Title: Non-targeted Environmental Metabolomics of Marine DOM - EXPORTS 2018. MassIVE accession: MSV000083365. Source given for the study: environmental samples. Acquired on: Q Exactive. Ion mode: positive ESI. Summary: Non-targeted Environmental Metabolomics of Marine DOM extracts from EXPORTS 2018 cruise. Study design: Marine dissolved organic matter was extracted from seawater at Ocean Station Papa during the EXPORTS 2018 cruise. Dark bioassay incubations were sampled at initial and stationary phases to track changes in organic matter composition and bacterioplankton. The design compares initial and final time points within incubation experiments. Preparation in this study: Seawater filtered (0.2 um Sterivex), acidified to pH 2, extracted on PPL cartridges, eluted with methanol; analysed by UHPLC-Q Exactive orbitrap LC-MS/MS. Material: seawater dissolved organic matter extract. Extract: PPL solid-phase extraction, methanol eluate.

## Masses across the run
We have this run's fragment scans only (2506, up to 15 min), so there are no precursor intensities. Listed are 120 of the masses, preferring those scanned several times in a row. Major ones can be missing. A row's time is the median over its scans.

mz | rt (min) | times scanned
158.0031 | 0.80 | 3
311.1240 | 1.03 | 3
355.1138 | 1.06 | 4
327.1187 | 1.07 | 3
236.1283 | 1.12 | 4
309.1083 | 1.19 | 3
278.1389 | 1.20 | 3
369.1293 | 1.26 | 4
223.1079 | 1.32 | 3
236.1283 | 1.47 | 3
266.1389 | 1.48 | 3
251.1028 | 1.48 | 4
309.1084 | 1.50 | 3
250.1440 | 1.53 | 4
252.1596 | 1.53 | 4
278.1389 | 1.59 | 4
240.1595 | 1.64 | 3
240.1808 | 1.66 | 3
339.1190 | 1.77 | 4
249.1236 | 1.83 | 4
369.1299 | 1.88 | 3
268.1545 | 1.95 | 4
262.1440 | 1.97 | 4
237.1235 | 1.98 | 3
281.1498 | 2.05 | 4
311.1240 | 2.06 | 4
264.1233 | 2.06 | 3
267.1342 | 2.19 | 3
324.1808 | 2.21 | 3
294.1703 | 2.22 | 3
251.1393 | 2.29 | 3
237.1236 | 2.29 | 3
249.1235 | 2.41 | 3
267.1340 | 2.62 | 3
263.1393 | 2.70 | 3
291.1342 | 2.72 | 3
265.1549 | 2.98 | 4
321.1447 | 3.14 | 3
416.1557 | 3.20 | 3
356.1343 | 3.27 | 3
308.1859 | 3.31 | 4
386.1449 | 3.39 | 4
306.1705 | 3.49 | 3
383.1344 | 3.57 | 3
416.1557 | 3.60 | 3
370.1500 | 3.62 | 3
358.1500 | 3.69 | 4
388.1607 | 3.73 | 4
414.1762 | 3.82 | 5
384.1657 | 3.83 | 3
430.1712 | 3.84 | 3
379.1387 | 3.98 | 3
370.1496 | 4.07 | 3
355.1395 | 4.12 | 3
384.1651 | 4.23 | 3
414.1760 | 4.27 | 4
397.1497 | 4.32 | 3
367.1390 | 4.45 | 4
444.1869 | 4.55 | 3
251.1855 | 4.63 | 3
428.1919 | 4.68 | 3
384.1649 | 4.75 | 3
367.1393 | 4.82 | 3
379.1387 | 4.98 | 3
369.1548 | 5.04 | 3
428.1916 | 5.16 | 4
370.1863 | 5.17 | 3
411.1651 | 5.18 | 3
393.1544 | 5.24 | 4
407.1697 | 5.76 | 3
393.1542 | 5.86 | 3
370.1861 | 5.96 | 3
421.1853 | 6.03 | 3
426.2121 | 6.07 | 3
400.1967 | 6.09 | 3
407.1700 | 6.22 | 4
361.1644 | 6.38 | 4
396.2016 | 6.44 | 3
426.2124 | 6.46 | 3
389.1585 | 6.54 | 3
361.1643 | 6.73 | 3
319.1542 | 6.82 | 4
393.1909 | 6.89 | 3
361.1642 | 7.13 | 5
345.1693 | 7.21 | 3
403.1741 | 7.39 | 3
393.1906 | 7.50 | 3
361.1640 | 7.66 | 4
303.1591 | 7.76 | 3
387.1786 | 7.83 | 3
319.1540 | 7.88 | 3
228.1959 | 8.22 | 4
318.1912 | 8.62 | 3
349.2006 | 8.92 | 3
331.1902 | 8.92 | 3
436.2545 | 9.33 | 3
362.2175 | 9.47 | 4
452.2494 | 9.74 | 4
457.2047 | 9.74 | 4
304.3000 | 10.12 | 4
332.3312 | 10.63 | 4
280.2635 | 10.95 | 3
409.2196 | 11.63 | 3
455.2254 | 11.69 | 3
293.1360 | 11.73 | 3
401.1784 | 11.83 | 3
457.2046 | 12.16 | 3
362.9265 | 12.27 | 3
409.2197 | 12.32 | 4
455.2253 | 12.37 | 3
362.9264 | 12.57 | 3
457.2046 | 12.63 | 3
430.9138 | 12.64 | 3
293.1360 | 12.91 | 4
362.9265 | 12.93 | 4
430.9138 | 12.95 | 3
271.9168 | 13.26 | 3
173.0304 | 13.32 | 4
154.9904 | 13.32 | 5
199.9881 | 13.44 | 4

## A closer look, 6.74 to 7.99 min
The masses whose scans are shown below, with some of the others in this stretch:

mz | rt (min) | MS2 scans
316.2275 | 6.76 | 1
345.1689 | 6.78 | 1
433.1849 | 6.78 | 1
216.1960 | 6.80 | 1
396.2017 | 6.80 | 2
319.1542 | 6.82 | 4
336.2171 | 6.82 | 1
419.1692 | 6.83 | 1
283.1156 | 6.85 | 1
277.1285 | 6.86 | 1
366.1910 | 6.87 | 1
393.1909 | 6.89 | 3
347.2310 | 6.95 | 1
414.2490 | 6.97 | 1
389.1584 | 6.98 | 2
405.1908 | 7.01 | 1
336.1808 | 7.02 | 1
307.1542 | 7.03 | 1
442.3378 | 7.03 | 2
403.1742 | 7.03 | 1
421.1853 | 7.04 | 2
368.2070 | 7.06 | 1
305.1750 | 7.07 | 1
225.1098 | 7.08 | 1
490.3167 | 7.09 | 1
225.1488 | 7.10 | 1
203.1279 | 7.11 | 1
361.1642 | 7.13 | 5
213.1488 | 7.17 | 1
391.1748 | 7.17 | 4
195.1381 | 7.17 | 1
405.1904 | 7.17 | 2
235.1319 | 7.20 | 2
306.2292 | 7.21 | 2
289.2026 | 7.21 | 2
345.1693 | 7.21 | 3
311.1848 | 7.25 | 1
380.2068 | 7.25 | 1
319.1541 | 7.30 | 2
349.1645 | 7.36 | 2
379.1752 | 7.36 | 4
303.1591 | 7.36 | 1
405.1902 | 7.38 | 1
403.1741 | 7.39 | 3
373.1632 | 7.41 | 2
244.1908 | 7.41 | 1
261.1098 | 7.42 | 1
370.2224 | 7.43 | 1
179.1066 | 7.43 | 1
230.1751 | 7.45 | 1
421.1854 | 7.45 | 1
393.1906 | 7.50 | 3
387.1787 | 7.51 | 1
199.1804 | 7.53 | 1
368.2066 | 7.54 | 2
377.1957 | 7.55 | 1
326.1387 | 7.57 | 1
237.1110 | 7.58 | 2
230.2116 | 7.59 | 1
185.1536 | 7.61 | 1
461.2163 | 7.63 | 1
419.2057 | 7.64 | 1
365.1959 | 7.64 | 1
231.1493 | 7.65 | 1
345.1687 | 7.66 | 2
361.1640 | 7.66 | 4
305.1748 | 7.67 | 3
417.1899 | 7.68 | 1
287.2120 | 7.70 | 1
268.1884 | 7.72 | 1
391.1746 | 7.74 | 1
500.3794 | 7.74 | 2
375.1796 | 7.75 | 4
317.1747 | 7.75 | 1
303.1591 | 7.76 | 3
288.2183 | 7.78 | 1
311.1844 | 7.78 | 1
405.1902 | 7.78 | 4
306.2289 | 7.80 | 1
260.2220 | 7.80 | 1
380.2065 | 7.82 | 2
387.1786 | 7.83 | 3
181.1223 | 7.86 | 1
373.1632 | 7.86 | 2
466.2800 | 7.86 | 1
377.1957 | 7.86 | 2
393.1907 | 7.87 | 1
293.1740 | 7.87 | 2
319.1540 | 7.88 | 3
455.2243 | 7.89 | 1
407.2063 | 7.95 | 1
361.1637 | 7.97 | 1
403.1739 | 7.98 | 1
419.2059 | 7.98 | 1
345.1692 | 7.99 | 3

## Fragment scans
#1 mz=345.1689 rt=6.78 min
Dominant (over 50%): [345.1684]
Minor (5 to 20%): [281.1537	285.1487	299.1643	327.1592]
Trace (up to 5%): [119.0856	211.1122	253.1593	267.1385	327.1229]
Ion formula C20H25O5+; adduct and structure open.
Fragment ions: 345.1684 = precursor | 327.1592 = C20H23O4+ (loss of H2O) | 299.1643 = C19H23O3+ (loss of CH2O2) | 285.1487 = C18H21O3+ (loss of C2H4O2) | 281.1537 = C19H21O2+ (loss of CH2O2 + H2O) | 267.1385 = C18H19O2+ (loss of C2H6O3) | 253.1593 = C18H21O+ (loss of C2H4O4) | 211.1122 = C15H15O+ | 119.0856 = C9H11+

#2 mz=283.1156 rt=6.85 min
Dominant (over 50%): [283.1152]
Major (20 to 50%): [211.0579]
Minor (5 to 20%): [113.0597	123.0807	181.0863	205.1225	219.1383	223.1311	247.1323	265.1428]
C12H20NaO6+; most likely C12H20O6 as [M+Na]+. No structure assigned.
Candidates for C12H20O6 [M+Na]+, with the chance of each: bis(1-methoxypropan-2-yl) (Z)-but-2-enedioate, COCC(C)OC(=O)C=CC(=O)OC(C)COC (0.09) | bis(1-hydroxybutyl) (Z)-but-2-enedioate, CCCC(O)OC(=O)C=CC(=O)OC(O)CCC (0.04) | something else (0.87)
Fragment ions: 283.1152 = precursor | 211.0579 = C8H12NaO5+ (loss of C4H8O) | 181.0863 = C10H13O3+ | 113.0597 = C6H9O2+

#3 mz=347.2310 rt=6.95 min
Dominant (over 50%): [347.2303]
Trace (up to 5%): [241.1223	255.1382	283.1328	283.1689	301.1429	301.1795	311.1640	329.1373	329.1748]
No confident match or formula.

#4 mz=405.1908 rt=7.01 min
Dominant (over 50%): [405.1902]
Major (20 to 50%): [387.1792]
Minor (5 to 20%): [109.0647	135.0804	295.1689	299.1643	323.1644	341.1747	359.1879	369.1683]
C22H29O7+; most likely C22H28O7 as [M+H]+. No structure assigned.
Fragment ions: 405.1902 = precursor | 341.1747 = C21H25O4+ (loss of CH2O2 + H2O) | 323.1644 = C21H23O3+ | 299.1643 = C19H23O3+ | 295.1689 = C20H23O2+ | 135.0804 = C9H11O+ | 109.0647 = C7H9O+

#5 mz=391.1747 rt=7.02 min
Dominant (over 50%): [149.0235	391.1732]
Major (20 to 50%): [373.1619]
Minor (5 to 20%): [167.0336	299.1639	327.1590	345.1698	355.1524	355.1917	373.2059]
C21H27O7+; most likely C21H26O7 as [M+H]+. No structure assigned.
Fragment ions: 391.1732 = precursor | 345.1698 = C20H25O5+ (loss of CH2O2) | 327.1590 = C20H23O4+ (loss of CH2O2 + H2O) | 299.1639 = C19H23O3+ (loss of C2H4O4) | 167.0336 = C8H7O4+ | 149.0235 = C8H5O3+

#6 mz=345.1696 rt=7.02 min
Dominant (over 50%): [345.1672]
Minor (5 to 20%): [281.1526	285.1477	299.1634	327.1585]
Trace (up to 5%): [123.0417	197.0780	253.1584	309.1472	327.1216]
Losses from the precursor: H2O to 327.1585, CH2O2 to 299.1634, C2H4O2 to 285.1477, CH2O2 + H2O to 281.1526.

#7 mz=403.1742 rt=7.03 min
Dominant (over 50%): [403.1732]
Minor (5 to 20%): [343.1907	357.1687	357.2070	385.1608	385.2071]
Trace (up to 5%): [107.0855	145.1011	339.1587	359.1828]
Ion formula probably C20H28NaO7+. A better scan would help confirm this.
Fragment ions: 403.1732 = precursor | 359.1828 = C19H28NaO5+ (loss of CO2) | 145.1011 = C11H13+ | 107.0855 = C8H11+

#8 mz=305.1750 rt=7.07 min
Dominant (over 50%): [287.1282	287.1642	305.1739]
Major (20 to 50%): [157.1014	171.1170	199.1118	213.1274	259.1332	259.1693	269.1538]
Ion formula C18H25O4+; adduct and structure open.
Fragment ions: 305.1739 = precursor | 287.1642 = C18H23O3+ (loss of H2O) | 269.1538 = C18H21O2+ (loss of 2 H2O) | 259.1693 = C17H23O2+ (loss of CH2O2) | 259.1332 = C16H19O3+ (loss of C2H6O) | 213.1274 = C15H17O+ (loss of C3H8O3) | 199.1118 = C14H15O+ | 171.1170 = C13H15+ | 157.1014 = C12H13+

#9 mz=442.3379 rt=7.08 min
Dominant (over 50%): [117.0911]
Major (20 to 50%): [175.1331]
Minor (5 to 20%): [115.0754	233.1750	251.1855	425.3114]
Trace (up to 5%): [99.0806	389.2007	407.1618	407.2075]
[M+NH4]+ of C21H44O8, probably PPG (7), CC(O)COC(C)COC(C)COC(C)COC(C)COC(C)COC(C)CO. Class: Organooxygen compounds.
Candidates for C21H44O8 [M+NH4]+, with the chance of each: PPG (7), CC(O)COC(C)COC(C)COC(C)COC(C)COC(C)COC(C)CO (0.74) | CC(O)COCC(C)OCC(C)OCC(C)OCC(C)OCC(C)OCC(C)O (0.04) | something else (0.22)
Fragment ions: 425.3114 = C21H45O8+ (loss of NH3) | 251.1855 = C12H27O5+ | 233.1750 = C12H25O4+ | 175.1331 = C9H19O3+ | 117.0911 = C6H13O2+ | 115.0754 = C6H11O2+

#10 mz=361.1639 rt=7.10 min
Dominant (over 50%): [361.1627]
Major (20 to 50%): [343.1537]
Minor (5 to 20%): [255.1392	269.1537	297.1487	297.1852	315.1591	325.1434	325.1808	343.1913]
C20H25O6+; most likely C20H24O6 as [M+H]+. No structure assigned.
Fragment ions: 361.1627 = precursor | 343.1537 = C20H23O5+ (loss of H2O) | 325.1434 = C20H21O4+ (loss of 2 H2O) | 315.1591 = C19H23O4+ (loss of CH2O2) | 297.1487 = C19H21O3+ (loss of CH2O2 + H2O) | 269.1537 = C18H21O2+ (loss of C2H4O4)

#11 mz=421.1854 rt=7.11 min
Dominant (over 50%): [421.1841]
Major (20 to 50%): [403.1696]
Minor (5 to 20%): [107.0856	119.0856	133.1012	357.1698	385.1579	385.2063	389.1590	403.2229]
Ion formula probably C22H29O8+.
Fragment ions: 421.1841 = precursor | 389.1590 = C21H25O7+ (loss of CH4O) | 357.1698 = C21H25O5+ (loss of CH2O2 + H2O) | 133.1012 = C10H13+ | 119.0856 = C9H11+ | 107.0856 = C8H11+

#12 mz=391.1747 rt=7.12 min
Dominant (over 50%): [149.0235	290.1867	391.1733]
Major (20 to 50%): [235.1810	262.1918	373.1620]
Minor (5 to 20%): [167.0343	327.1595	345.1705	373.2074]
Ion formula C21H27O7+; adduct and structure open. A better scan would help confirm this.

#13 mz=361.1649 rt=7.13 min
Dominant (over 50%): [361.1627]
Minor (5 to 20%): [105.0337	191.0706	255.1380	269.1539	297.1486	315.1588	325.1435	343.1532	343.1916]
Ion formula probably C20H25O6+. A better scan would help confirm this.
Fragment ions: 361.1627 = precursor | 343.1532 = C20H23O5+ (loss of H2O) | 325.1435 = C20H21O4+ (loss of 2 H2O) | 315.1588 = C19H23O4+ (loss of CH2O2) | 297.1486 = C19H21O3+ (loss of CH2O2 + H2O) | 269.1539 = C18H21O2+ (loss of C2H4O4) | 255.1380 = C17H19O2+ | 191.0706 = C11H11O3+ | 105.0337 = C7H5O+

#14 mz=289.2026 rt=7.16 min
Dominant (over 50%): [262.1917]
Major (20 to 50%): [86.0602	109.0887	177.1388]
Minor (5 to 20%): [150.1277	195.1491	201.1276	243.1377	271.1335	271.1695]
Candidate ion formulas, none certain: C16H25N4O+ 0.24. Losses from the precursor: HCN to 262.1917. Fragments with one fitting formula: 150.1277 C10H16N+, 86.0602 C4H8NO+.

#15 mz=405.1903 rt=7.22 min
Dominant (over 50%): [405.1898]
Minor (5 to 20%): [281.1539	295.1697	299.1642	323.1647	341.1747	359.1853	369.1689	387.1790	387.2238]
C22H29O7+; most likely C22H28O7 as [M+H]+. No structure assigned.
Fragment ions: 405.1898 = precursor | 369.1689 = C22H25O5+ (loss of 2 H2O) | 359.1853 = C21H27O5+ (loss of CH2O2) | 341.1747 = C21H25O4+ (loss of CH2O2 + H2O) | 323.1647 = C21H23O3+ | 299.1642 = C19H23O3+ | 295.1697 = C20H23O2+ | 281.1539 = C19H21O2+

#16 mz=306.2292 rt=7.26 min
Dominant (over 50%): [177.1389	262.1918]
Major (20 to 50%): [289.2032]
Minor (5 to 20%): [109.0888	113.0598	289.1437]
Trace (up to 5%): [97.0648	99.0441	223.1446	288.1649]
Ion formula probably C16H28N5O+.
Fragment ions: 289.2032 = C16H25N4O+ (loss of NH3) | 262.1918 = C15H24N3O+ (loss of CH4N2) | 177.1389 = C11H17N2+

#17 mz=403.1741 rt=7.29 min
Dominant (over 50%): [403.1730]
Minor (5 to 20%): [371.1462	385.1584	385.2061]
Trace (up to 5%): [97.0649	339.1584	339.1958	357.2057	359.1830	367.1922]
Ion formula probably C20H28NaO7+. A better scan would help confirm this.
Fragment ions: 403.1730 = precursor | 371.1462 = C19H24NaO6+ (loss of CH4O) | 359.1830 = C19H28NaO5+ (loss of CO2) | 97.0649 = C6H9O+

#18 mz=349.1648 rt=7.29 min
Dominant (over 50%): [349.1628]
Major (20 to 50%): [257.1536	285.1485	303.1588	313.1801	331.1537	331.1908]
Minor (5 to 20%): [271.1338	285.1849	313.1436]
C19H25O6+; most likely C19H24O6 as [M+H]+. No structure assigned.
Fragment ions: 349.1628 = precursor | 331.1537 = C19H23O5+ (loss of H2O) | 313.1436 = C19H21O4+ (loss of 2 H2O) | 303.1588 = C18H23O4+ (loss of CH2O2) | 285.1485 = C18H21O3+ (loss of CH2O2 + H2O) | 271.1338 = C17H19O3+ (loss of C2H6O3) | 257.1536 = C17H21O2+ (loss of C2H4O4)

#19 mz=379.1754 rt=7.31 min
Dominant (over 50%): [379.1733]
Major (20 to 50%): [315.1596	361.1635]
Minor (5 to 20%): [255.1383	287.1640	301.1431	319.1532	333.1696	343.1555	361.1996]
C20H27O7+; most likely C20H26O7 as [M+H]+. No structure assigned.
Fragment ions: 379.1733 = precursor | 333.1696 = C19H25O5+ (loss of CH2O2) | 319.1532 = C18H23O5+ (loss of C2H4O2) | 315.1596 = C19H23O4+ (loss of CH2O2 + H2O) | 301.1431 = C18H21O4+ (loss of C2H6O3) | 287.1640 = C18H23O3+ (loss of C2H4O4) | 255.1383 = C17H19O2+

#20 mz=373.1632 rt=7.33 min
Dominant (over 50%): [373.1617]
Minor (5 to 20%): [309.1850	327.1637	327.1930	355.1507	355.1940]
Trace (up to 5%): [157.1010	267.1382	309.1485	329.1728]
Losses from the precursor: CO2 to 329.1728. Fragments with one fitting formula: 157.1010 C12H13+.

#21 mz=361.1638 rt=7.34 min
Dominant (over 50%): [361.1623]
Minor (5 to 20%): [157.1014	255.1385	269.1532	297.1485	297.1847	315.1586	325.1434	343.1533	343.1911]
Losses from the precursor: H2O to 343.1533, 2 H2O to 325.1434, CH2O2 to 315.1586, CH2O2 + H2O to 297.1485. Fragments with one fitting formula: 157.1014 C12H13+.

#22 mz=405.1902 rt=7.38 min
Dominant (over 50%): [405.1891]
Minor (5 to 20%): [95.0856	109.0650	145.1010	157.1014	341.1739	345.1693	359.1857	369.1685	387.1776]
C22H29O7+; most likely C22H28O7 as [M+H]+. No structure assigned.
Fragment ions: 405.1891 = precursor | 359.1857 = C21H27O5+ (loss of CH2O2) | 345.1693 = C20H25O5+ (loss of C2H4O2) | 341.1739 = C21H25O4+ (loss of CH2O2 + H2O) | 157.1014 = C12H13+ | 145.1010 = C11H13+ | 109.0650 = C7H9O+ | 95.0856 = C7H11+

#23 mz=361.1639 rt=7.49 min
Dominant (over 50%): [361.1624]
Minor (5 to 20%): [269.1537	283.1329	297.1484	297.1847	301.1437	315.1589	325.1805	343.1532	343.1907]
Losses from the precursor: H2O to 343.1532, CH2O2 to 315.1589, C2H4O2 to 301.1437, CH2O2 + H2O to 297.1484.

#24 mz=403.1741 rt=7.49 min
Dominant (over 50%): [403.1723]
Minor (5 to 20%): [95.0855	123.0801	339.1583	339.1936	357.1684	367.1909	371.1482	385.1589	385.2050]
Ion formula probably C20H28NaO7+. A better scan would help confirm this.
Fragment ions: 403.1723 = precursor | 357.1684 = C19H26NaO5+ (loss of CH2O2) | 95.0855 = C7H11+

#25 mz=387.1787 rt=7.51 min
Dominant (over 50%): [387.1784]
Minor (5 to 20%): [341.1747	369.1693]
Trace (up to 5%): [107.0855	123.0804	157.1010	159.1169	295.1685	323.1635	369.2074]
Ion formula probably C20H28NaO6+. A better scan would help confirm this.
Fragment ions: 387.1784 = precursor | 295.1685 = C20H23O2+ | 159.1169 = C12H15+ | 157.1010 = C12H13+ | 107.0855 = C8H11+

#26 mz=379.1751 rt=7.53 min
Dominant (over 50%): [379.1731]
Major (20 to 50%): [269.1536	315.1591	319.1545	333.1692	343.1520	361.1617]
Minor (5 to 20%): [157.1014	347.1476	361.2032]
C20H27O7+; most likely C20H26O7 as [M+H]+. No structure assigned.
Fragment ions: 379.1731 = precursor | 333.1692 = C19H25O5+ (loss of CH2O2) | 319.1545 = C18H23O5+ (loss of C2H4O2) | 315.1591 = C19H23O4+ (loss of CH2O2 + H2O) | 269.1536 = C18H21O2+ | 157.1014 = C12H13+

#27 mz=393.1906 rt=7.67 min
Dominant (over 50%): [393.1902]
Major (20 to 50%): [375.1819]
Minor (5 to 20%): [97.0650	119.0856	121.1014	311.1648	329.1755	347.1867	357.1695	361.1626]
C21H29O7+; most likely C21H28O7 as [M+H]+. No structure assigned. Class: Prenol lipids.
Fragment ions: 393.1902 = precursor | 357.1695 = C21H25O5+ (loss of 2 H2O) | 329.1755 = C20H25O4+ (loss of CH2O2 + H2O) | 311.1648 = C20H23O3+ | 121.1014 = C9H13+ | 119.0856 = C9H11+ | 97.0650 = C6H9O+

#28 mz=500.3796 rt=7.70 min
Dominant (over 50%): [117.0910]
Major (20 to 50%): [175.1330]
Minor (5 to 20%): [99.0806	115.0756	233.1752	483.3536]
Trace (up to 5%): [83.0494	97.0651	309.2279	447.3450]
[M+NH4]+ of C24H50O9, probably PPG (8), CC(O)COC(C)COC(C)COC(C)COC(C)COC(C)COC(C)COC(C)CO. Class: Organooxygen compounds.
Candidates for C24H50O9 [M+NH4]+, with the chance of each: PPG (8), CC(O)COC(C)COC(C)COC(C)COC(C)COC(C)COC(C)COC(C)CO (0.75) | OCCCOCCCOCCCOCCCOCCCOCCCOCCCOCCCO (0.05) | CC(O)COC(C)COC(C)COC(C)COCC(C)OCC(C)OCC(C)OCC(C)O (0.04) | something else (0.16)
Fragment ions: 483.3536 = C24H51O9+ (loss of NH3) | 233.1752 = C12H25O4+ | 175.1330 = C9H19O3+ | 117.0910 = C6H13O2+ | 115.0756 = C6H11O2+ | 99.0806 = C6H11O+

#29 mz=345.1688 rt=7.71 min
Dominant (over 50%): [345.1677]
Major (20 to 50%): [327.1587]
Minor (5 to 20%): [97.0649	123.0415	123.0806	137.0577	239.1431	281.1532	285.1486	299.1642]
Candidate ion formulas, none certain: C20H25O5+ 0.85. Under C20H25O5+: fragment formulas: 327.1587 C20H23O4+, 299.1642 C19H23O3+, 285.1486 C18H21O3+, 281.1532 C19H21O2+, 239.1431 C17H19O+, 97.0649 C6H9O+. Losses from the precursor: H2O to 327.1587, CH2O2 to 299.1642, C2H4O2 to 285.1486, CH2O2 + H2O to 281.1532.

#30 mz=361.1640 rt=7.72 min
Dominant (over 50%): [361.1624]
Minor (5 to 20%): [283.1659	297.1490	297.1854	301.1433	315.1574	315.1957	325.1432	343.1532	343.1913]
Losses from the precursor: H2O to 343.1532, 2 H2O to 325.1432, CH2O2 to 315.1574, CH2O2 + H2O to 297.1490.

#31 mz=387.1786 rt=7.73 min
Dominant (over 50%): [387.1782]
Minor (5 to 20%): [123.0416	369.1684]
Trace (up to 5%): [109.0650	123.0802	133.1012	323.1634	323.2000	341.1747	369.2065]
C20H28NaO6+; most likely C20H28O6 as [M+Na]+. No structure assigned. A better scan would help confirm this.
Fragment ions: 387.1782 = precursor | 369.1684 = C20H26NaO5+ (loss of H2O) | 133.1012 = C10H13+ | 123.0416 = C5H8NaO2+ | 109.0650 = C7H9O+

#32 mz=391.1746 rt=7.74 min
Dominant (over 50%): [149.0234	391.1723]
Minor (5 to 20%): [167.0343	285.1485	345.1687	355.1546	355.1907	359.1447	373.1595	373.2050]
Candidate ion formulas, none certain: C21H27O7+ 0.50.

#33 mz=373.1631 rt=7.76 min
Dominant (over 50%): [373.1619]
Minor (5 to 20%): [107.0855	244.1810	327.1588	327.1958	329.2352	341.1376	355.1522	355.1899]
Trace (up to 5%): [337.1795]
Ion formula probably C19H26NaO6+. A better scan would help confirm this.
Fragment ions: 373.1619 = precursor | 355.1522 = C19H24NaO5+ (loss of H2O) | 107.0855 = C8H11+

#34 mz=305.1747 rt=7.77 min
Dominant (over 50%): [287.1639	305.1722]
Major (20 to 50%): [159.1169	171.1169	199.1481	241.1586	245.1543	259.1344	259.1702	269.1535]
Losses from the precursor: H2O to 287.1639, CH2O2 to 259.1702, C2H4O2 to 245.1543, CH2O2 + H2O to 241.1586. Fragments with one fitting formula: 171.1169 C13H15+, 159.1169 C12H15+.

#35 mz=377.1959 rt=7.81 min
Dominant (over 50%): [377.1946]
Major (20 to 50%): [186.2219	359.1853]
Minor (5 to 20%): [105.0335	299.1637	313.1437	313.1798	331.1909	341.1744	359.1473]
C21H29O6+; most likely C21H28O6 as [M+H]+. No structure assigned.
Candidates for C21H28O6 [M+H]+, with the chance of each: COC1=C(C)C2CC(=O)OC3CC4C(C)CC(=O)C(O)C4(C)C(C1=O)C32C (0.15) | COC1CC(C)C2CC3OC(=O)CC4C(C)=C(O)C(=O)C(C2(C)C1=O)C34C (in silico) (0.03) | something else (0.82)
Fragment ions: 377.1946 = precursor | 359.1853 = C21H27O5+ (loss of H2O) | 341.1744 = C21H25O4+ (loss of 2 H2O) | 331.1909 = C20H27O4+ (loss of CH2O2) | 313.1798 = C20H25O3+ (loss of CH2O2 + H2O) | 313.1437 = C19H21O4+ | 299.1637 = C19H23O3+ (loss of C2H6O3) | 105.0335 = C7H5O+

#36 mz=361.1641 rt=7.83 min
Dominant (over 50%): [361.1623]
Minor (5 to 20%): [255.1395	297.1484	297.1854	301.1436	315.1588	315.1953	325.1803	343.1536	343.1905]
Losses from the precursor: H2O to 343.1536, CH2O2 to 315.1588, C2H4O2 to 301.1436, CH2O2 + H2O to 297.1484.

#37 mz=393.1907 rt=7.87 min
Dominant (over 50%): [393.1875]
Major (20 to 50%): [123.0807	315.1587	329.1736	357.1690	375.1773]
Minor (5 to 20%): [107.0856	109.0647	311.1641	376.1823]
C21H29O7+; most likely C21H28O7 as [M+H]+. No structure assigned.
Fragment ions: 393.1875 = precursor | 357.1690 = C21H25O5+ (loss of 2 H2O) | 315.1587 = C19H23O4+ (loss of C2H6O3) | 311.1641 = C20H23O3+ | 109.0647 = C7H9O+ | 107.0856 = C8H11+

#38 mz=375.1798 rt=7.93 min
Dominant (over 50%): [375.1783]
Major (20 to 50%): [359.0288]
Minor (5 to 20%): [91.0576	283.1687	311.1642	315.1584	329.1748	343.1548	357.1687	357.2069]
Ion formula probably C21H27O6+.
Fragment ions: 375.1783 = precursor | 357.1687 = C21H25O5+ (loss of H2O) | 343.1548 = C20H23O5+ (loss of CH4O) | 329.1748 = C20H25O4+ (loss of CH2O2) | 315.1584 = C19H23O4+ (loss of C2H4O2) | 311.1642 = C20H23O3+ (loss of CH2O2 + H2O) | 283.1687 = C19H23O2+ (loss of C2H4O4)

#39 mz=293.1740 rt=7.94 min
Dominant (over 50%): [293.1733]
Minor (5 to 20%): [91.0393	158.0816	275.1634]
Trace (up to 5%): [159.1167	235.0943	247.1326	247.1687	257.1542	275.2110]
Ion formula probably C17H25O4+. A better scan would help confirm this.
Fragment ions: 293.1733 = precursor | 275.1634 = C17H23O3+ (loss of H2O) | 257.1542 = C17H21O2+ (loss of 2 H2O) | 247.1687 = C16H23O2+ (loss of CH2O2) | 247.1326 = C15H19O3+ (loss of C2H6O) | 159.1167 = C12H15+ | 91.0393 = C3H7O3+

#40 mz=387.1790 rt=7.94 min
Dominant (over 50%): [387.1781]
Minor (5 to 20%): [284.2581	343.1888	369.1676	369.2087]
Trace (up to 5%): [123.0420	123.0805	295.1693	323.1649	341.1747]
C20H28NaO6+; most likely C20H28O6 as [M+Na]+. No structure assigned. A better scan would help confirm this.
Fragment ions: 387.1781 = precursor | 369.1676 = C20H26NaO5+ (loss of H2O) | 343.1888 = C19H28NaO4+ (loss of CO2) | 295.1693 = C20H23O2+ | 123.0420 = C5H8NaO2+

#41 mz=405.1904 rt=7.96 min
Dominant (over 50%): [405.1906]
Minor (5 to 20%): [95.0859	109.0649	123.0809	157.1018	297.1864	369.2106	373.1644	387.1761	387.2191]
Ion formula probably C22H29O7+.
Fragment ions: 405.1906 = precursor | 373.1644 = C21H25O6+ (loss of CH4O) | 157.1018 = C12H13+ | 109.0649 = C7H9O+ | 95.0859 = C7H11+

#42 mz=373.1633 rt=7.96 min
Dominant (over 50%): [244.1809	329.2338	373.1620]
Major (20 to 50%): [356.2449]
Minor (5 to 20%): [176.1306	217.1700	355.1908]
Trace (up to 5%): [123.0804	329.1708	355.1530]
Ion formula probably C19H26NaO6+. Some main peaks are unassigned, so the spectrum may be mixed.

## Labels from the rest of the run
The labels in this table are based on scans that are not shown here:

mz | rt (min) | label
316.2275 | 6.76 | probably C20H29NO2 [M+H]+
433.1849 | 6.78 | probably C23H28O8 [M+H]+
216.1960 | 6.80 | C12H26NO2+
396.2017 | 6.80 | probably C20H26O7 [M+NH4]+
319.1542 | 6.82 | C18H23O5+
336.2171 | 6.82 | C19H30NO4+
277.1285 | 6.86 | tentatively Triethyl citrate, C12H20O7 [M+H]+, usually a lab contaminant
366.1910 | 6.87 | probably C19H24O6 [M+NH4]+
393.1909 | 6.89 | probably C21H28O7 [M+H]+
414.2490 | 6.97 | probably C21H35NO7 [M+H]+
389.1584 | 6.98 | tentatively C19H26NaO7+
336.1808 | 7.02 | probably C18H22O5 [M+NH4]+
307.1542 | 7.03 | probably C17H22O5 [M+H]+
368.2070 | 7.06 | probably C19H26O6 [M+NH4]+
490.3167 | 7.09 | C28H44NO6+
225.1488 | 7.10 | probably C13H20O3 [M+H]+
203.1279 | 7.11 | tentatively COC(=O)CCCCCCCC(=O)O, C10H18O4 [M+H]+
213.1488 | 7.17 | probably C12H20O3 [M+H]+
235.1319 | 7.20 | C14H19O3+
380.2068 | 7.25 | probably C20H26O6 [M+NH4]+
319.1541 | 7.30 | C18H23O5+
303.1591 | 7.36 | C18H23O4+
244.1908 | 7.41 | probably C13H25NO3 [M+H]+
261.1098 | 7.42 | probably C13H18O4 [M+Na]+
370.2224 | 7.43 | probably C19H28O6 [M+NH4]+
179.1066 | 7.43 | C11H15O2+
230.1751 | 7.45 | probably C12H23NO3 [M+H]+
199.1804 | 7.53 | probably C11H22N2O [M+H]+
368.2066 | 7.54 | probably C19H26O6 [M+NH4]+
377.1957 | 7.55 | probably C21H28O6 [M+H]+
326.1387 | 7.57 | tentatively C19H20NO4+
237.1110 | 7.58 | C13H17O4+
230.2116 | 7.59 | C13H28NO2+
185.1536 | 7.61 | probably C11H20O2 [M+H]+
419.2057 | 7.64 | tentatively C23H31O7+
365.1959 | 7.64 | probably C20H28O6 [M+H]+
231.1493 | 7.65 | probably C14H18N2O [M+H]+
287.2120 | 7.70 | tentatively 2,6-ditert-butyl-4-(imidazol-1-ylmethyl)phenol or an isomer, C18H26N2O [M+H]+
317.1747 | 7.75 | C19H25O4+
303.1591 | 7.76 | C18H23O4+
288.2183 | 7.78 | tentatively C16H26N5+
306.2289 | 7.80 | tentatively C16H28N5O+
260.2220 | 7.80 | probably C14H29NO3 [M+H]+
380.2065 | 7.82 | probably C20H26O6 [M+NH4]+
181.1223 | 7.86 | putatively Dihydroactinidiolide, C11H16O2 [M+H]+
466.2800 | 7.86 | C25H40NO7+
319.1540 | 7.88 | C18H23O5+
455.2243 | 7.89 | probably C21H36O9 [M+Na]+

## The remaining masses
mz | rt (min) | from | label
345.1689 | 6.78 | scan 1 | C20H25O5+
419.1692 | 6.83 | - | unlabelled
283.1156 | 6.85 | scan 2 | probably C12H20O6 [M+Na]+
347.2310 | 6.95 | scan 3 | unlabelled
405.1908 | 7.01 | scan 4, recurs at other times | probably C22H28O7 [M+H]+ (perhaps background, or a peak's tail)
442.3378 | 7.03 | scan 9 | likely PPG (7), C21H44O8 [M+NH4]+, usually a lab contaminant
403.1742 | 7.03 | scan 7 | tentatively C20H28NaO7+
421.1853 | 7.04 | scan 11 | tentatively C22H29O8+
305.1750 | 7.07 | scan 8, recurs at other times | C18H25O4+ (perhaps background, or a peak's tail)
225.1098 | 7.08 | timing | probably [M+Na]+ of the molecule that gives 203.1279 (tentatively COC(=O)CCCCCCCC(=O)O)
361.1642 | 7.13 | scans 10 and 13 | probably C20H24O6 [M+H]+
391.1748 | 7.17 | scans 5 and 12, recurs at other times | probably C21H26O7 [M+H]+ (perhaps background, or a peak's tail)
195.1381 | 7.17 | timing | probably [M+H-H2O]+ of the molecule that gives 213.1488 (C12H20O3)
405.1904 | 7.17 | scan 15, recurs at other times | probably C22H28O7 [M+H]+ (perhaps background, or a peak's tail)
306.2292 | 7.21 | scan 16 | tentatively C16H28N5O+
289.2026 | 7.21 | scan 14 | unlabelled
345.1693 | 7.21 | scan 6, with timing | probably [M+H-H2O]+ of the molecule that gives 380.2068 (C20H26O6)
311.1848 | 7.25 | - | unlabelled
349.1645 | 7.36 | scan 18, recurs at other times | probably C19H24O6 [M+H]+ (perhaps background, or a peak's tail)
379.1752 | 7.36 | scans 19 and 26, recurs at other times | probably C20H26O7 [M+H]+ (perhaps background, or a peak's tail)
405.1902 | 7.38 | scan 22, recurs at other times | probably C22H28O7 [M+H]+ (perhaps background, or a peak's tail)
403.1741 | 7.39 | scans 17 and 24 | tentatively C20H28NaO7+
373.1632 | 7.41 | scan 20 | unlabelled
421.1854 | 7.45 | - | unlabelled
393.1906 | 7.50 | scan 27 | probably C21H28O7 [M+H]+
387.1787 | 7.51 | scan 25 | tentatively C20H28NaO6+
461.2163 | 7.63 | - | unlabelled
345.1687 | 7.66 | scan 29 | unlabelled
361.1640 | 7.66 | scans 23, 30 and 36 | unlabelled
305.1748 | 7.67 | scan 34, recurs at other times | unlabelled (perhaps background, or a peak's tail)
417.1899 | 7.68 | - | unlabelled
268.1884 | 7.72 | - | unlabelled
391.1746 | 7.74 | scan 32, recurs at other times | unlabelled (perhaps background, or a peak's tail)
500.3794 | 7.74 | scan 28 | likely PPG (8), C24H50O9 [M+NH4]+, usually a lab contaminant
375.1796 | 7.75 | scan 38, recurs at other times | tentatively C21H27O6+ (perhaps background, or a peak's tail)
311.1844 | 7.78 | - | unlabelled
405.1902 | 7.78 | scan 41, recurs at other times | tentatively C22H29O7+ (perhaps background, or a peak's tail)
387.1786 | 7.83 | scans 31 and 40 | probably C20H28O6 [M+Na]+
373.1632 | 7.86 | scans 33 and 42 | tentatively C19H26NaO6+
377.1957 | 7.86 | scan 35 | probably C21H28O6 [M+H]+
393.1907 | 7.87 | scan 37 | probably C21H28O7 [M+H]+
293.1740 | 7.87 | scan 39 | tentatively C17H25O4+
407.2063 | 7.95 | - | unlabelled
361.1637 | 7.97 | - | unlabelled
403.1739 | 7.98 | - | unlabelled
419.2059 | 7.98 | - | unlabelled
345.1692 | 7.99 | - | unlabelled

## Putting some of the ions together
- At 7.11 min, 2 masses probably come from one molecule, tentatively COC(=O)CCCCCCCC(=O)O (C10H18O4): 203.1279 [M+H]+ and 225.1098 [M+Na]+.
- At 7.17 min, 2 masses probably come from one molecule, C12H20O3: 213.1488 [M+H]+ and 195.1381 [M+H-H2O]+.
- At 7.25 min, 2 masses probably come from one molecule, C20H26O6: 380.2068 [M+NH4]+ and 345.1693 [M+H-H2O]+.